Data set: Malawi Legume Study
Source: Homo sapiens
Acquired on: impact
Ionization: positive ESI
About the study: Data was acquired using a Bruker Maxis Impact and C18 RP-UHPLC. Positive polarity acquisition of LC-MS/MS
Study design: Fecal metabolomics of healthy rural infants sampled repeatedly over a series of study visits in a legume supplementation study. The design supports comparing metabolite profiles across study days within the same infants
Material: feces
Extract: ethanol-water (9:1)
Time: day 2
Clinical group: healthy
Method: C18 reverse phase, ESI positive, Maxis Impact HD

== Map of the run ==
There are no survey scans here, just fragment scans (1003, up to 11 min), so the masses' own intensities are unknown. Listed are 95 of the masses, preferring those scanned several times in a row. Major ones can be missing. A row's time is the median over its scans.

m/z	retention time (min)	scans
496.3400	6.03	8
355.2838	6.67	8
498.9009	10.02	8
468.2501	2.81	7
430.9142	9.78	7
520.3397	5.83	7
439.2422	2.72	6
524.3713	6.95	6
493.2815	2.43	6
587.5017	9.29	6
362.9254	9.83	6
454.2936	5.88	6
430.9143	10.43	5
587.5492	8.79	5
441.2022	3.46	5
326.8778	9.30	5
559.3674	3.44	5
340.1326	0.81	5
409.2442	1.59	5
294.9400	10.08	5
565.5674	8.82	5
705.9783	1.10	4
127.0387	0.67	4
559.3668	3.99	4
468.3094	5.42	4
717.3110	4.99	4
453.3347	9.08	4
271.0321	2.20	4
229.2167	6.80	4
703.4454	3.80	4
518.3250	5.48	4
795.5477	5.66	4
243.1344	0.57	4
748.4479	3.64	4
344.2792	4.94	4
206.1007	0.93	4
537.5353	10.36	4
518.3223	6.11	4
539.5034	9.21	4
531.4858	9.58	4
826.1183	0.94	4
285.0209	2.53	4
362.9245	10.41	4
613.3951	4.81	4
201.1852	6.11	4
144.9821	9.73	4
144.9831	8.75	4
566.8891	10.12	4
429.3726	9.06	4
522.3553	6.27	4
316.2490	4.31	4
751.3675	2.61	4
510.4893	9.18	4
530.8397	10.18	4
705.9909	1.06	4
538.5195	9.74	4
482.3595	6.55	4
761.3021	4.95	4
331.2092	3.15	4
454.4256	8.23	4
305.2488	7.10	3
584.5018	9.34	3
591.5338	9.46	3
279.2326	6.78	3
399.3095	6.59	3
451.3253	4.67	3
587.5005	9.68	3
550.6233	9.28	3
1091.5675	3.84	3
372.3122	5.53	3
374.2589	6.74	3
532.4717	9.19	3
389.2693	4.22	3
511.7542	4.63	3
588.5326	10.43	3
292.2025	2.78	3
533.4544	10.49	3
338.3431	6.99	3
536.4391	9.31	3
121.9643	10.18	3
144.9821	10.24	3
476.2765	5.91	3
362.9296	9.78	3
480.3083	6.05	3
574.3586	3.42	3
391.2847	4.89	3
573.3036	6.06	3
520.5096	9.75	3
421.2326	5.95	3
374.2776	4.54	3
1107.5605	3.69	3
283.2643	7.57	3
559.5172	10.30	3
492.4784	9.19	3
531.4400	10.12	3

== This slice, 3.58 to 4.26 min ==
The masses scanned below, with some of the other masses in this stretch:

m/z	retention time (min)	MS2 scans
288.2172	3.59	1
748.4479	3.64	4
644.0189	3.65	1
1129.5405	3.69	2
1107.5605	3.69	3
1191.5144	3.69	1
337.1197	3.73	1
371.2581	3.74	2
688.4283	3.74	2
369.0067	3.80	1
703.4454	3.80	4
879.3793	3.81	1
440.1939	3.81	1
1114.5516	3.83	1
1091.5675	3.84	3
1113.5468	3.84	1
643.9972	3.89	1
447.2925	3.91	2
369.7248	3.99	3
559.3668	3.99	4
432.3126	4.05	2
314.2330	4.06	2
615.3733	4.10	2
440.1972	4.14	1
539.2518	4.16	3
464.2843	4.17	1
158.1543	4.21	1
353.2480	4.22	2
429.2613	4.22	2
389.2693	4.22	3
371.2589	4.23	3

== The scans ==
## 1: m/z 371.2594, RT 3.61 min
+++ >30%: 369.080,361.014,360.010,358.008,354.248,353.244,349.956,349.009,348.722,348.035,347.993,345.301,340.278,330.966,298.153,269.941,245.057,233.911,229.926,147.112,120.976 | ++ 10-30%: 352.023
The ion is C24H35O3+. A better scan would help confirm this. Much of the strong signal is not assigned to this ion.

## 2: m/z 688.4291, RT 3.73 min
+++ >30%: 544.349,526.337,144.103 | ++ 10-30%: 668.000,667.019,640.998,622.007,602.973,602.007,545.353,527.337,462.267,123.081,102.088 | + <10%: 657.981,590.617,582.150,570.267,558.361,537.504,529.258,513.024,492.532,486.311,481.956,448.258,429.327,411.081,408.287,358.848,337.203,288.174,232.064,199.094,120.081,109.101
Tentative composition C35H62NO12+. Likely class: Organooxygen compounds.
Peak assignments: 544.349: C28H50NO9+; 526.337: C28H48NO8+; 462.267: C22H40NO9+; 337.203: C19H29O5+; 288.174: C21H22N+; 232.064: C5H14NO9+; 144.103: C7H14NO2+; 123.081: C8H11O+; 120.081: C8H10N+; 109.101: C8H13+

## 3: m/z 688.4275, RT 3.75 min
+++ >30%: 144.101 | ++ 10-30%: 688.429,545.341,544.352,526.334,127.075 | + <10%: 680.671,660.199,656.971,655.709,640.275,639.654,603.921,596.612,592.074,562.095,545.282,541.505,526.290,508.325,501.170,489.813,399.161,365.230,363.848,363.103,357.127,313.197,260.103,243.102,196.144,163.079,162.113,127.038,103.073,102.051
The ion is C35H62NO12+. Likely class: Organooxygen compounds.
Peak assignments: 688.429: C35H62NO12+ (precursor); 544.352: C28H50NO9+; 526.290: C23H44NO12+; 508.325: C28H46NO7+; 365.230: C21H33O5+; 313.197: C24H25+; 243.102: C15H15O3+; 162.113: C7H16NO3+; 144.101: C7H14NO2+; 127.075: C7H11O2+; 127.038: C6H7O3+

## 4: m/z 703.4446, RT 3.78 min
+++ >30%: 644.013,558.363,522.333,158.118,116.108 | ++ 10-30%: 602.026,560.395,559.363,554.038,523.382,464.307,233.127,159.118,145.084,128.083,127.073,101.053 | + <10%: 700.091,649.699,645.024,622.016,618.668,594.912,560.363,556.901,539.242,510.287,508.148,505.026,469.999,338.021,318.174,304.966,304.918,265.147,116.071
Precursor loses C6H12O6 to 523.382. By mass alone: 116.071 C5H10NO2+.

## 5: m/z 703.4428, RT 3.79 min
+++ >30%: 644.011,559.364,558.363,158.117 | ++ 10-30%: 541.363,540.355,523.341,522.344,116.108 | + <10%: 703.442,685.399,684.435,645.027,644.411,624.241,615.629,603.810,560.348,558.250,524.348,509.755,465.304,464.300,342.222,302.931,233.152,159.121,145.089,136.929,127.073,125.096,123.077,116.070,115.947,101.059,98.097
By mass alone: 116.108 C6H14NO+, 116.070 C5H10NO2+, 98.097 C6H12N+.

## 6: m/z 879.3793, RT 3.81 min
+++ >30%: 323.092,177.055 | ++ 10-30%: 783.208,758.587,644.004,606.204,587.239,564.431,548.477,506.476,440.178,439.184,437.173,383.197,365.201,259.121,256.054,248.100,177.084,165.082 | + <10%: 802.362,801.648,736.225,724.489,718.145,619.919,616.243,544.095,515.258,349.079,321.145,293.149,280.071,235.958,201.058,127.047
Tentative composition C48H55N4O12+. A better scan would help confirm this.
Peak assignments: 606.204: C31H32N3O10+; 544.095: C27H18N3O10+; 383.197: C22H27N2O4+; 321.145: C16H21N2O5+; 293.149: C15H21N2O4+; 280.071: C15H10N3O3+; 177.055: C10H9O3+

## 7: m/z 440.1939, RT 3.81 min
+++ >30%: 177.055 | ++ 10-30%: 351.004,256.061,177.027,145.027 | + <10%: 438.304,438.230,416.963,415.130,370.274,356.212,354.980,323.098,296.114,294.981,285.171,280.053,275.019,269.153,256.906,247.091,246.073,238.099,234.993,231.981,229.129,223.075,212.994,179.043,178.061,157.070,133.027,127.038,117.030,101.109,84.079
Tentative composition C21H30NO9+. A better scan would help confirm this.
Peak assignments: 296.114: C14H18NO6+; 285.171: C15H25O5+; 269.153: C18H21O2+; 223.075: C15H11O2+; 177.055: C10H9O3+; 145.027: C9H5O2+; 127.038: C6H7O3+

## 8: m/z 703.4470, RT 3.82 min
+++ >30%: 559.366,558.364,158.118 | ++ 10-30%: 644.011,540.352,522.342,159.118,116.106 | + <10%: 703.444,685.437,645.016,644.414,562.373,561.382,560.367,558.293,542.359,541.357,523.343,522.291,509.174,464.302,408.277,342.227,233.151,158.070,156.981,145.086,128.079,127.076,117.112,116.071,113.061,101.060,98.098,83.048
By mass alone: 159.118 C12H15+, 127.076 C7H11O2+, 116.071 C5H10NO2+. Tentative formulas, best first: C46H59N2O4+ 0.09.

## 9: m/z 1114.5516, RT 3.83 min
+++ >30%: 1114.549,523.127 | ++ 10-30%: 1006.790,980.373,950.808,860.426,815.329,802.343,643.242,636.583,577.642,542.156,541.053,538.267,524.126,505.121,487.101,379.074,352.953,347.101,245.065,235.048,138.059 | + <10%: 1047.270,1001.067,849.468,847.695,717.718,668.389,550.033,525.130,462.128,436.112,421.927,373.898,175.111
Tentative composition C53H86NaO23+. What was isolated is the M+1 isotope of that ion.

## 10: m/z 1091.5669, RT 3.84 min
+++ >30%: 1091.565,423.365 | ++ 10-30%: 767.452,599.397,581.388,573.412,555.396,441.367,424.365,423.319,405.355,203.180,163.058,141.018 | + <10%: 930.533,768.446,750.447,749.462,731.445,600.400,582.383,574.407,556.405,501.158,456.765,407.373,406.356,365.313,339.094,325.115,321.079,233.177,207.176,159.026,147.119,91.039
C53H87O23+; most likely C53H86O23 as [M+H]+. No structure assigned. Likely class: Prenol lipids.
Peak assignments: 1091.565: C53H87O23+ (precursor); 767.452: C41H67O13+; 749.462: C38H69O14+; 731.445: C34H67O16+; 423.365: C30H47O+; 339.094: C12H19O11+; 325.115: C12H21O10+; 321.079: C12H17O10+; 233.177: C12H25O4+; 207.176: C14H23O+; 203.180: C15H23+; 141.018: C6H5O4+; 91.039: C3H7O3+

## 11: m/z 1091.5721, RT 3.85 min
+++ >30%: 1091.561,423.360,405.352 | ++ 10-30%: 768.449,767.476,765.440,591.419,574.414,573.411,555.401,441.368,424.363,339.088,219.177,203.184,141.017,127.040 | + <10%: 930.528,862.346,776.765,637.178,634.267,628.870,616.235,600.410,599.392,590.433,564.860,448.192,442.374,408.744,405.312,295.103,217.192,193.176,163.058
[M+H]+ of C53H86O23; probably CC1(C)CC2C3=CCC4C5(C)CCC(OC6OC(C(=O)O)C(O)C(O)C6OC6OC(CO)C(O)C(O)C6OC6OC(CO)C(O)C(O)C6O)C(C)(CO)C5CCC4(C)C3(C)CCC2(C)CC1OC1OCC(O)C(O)C1O or a near isomer. A better scan would help confirm this.
Peak assignments: 1091.561: C53H87O23+ (precursor); 767.476: C38H71O15+; 765.440: C41H65O13+; 637.178: C22H37O21+; 423.360: C30H47O+; 405.352: C30H45+; 405.312: C29H41O+; 339.088: C19H15O6+; 295.103: C11H19O9+; 141.017: C6H5O4+; 127.040: C6H7O3+

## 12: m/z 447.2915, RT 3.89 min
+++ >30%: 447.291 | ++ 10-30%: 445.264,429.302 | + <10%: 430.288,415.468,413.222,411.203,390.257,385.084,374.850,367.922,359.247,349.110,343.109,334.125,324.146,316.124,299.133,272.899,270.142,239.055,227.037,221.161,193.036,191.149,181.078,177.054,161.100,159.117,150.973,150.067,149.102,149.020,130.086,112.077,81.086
Tentative composition C21H44NaO8+. Another ion of the same compound would help confirm this.

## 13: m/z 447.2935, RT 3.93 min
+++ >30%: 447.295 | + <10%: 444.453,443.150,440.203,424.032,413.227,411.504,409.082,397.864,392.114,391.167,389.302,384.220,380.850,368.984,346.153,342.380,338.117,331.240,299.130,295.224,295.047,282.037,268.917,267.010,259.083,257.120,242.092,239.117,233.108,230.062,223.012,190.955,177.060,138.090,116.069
Tentative composition C21H44NaO8+. Another ion of the same compound would help confirm this.

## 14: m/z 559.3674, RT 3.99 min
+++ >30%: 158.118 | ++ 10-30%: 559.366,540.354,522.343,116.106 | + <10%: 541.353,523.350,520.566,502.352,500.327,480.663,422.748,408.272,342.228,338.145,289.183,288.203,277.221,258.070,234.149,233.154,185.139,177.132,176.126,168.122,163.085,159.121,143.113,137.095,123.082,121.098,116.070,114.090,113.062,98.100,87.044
By mass alone: 123.082 C8H11O+, 116.070 C5H10NO2+.

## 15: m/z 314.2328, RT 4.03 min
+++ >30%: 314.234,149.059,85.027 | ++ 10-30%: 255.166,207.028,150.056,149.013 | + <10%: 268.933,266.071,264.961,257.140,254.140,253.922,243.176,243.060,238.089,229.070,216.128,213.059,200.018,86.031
Tentative composition C17H32NO4+.
Peak assignments: 314.234: C17H32NO4+ (precursor); 243.176: C17H23O+; 149.059: C9H9O2+; 85.027: C4H5O2+

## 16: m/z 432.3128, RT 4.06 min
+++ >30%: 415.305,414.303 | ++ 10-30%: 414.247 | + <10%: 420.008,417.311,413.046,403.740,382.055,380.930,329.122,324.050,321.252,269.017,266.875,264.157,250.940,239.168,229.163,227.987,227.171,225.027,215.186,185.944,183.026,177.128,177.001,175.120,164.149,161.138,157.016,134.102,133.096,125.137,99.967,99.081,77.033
Tentative composition C26H42NO4+.
Peak assignments: 414.303: C26H40NO3+; 177.128: C12H17O+; 99.081: C6H11O+

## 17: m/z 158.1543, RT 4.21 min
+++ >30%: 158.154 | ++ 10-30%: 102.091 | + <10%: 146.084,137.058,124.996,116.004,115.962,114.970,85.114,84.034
C9H20NO+; most likely C9H19NO as [M+H]+. No structure assigned.
Peak assignments: 158.154: C9H20NO+ (precursor); 102.091: C5H12NO+

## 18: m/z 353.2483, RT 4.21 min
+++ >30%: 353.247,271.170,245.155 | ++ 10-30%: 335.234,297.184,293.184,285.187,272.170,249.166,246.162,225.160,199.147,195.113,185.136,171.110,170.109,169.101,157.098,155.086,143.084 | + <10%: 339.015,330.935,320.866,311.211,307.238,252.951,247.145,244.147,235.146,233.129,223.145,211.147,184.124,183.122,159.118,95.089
Tentative composition C24H33O2+. May be an in-source fragment.

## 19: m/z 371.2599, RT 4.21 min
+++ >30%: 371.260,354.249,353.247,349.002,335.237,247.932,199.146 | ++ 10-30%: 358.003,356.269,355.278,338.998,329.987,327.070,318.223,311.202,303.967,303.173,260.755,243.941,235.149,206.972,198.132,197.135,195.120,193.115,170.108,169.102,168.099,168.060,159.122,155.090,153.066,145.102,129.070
Tentative composition C24H35O3+. Much of the strong signal is not assigned to this ion.

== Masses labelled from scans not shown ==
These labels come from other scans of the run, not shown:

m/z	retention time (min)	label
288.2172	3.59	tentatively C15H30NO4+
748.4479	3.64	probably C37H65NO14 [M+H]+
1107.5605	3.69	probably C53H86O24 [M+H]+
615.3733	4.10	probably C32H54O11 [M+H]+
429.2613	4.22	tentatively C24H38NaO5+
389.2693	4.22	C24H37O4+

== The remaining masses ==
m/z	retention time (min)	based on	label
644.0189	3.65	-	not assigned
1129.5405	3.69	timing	probably [M+Na]+ of the molecule that gives 1107.5605 (C53H86O24)
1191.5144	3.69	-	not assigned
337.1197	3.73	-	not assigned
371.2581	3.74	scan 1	probably C24H35O3+ (the spectrum may be mixed)
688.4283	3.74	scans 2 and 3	tentatively C35H62NO12+
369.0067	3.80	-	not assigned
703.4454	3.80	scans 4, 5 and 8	not assigned
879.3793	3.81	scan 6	tentatively C48H55N4O12+
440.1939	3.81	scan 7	tentatively C21H30NO9+
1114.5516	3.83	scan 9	perhaps an isotope peak of C53H86NaO23+
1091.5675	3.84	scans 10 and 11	likely CC1(C)CC2C3=CCC4C5(C)CCC(OC6OC(C(=O)O)C(O)C(O)C6OC6OC(CO)C(O)C(O)C6OC6OC(CO)C(O)C(O)C6O)C(C)(CO)C5CCC4(C)C3(C)CCC2(C)CC1OC1OCC(O)C(O)C1O or an isomer, C53H86O23 [M+H]+
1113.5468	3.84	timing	probably [M+Na]+ of the molecule that gives 1091.5675 (C53H86O23)
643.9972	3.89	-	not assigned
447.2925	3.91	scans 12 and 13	tentatively C21H44NaO8+
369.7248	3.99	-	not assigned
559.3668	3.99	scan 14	not assigned
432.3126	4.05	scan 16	tentatively C26H42NO4+
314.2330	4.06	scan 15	tentatively C17H32NO4+
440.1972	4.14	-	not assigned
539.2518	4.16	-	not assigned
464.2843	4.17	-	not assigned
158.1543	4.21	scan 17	probably C9H19NO [M+H]+
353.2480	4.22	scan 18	tentatively C24H33O2+
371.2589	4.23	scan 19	tentatively C24H35O3+ (the spectrum may be mixed)

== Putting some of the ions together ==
- At 3.69 min, 2 masses probably come from one molecule, C53H86O24: 1107.5605 [M+H]+ and 1129.5405 [M+Na]+.
- At 3.84 min, 2 masses probably come from one molecule, likely CC1(C)CC2C3=CCC4C5(C)CCC(OC6OC(C(=O)O)C(O)C(O)C6OC6OC(CO)C(O)C(O)C6OC6OC(CO)C(O)C(O)C6O)C(C)(CO)C5CCC4(C)C3(C)CCC2(C)CC1OC1OCC(O)C(O)C1O or an isomer (C53H86O23): 1091.5675 [M+H]+ and 1113.5468 [M+Na]+.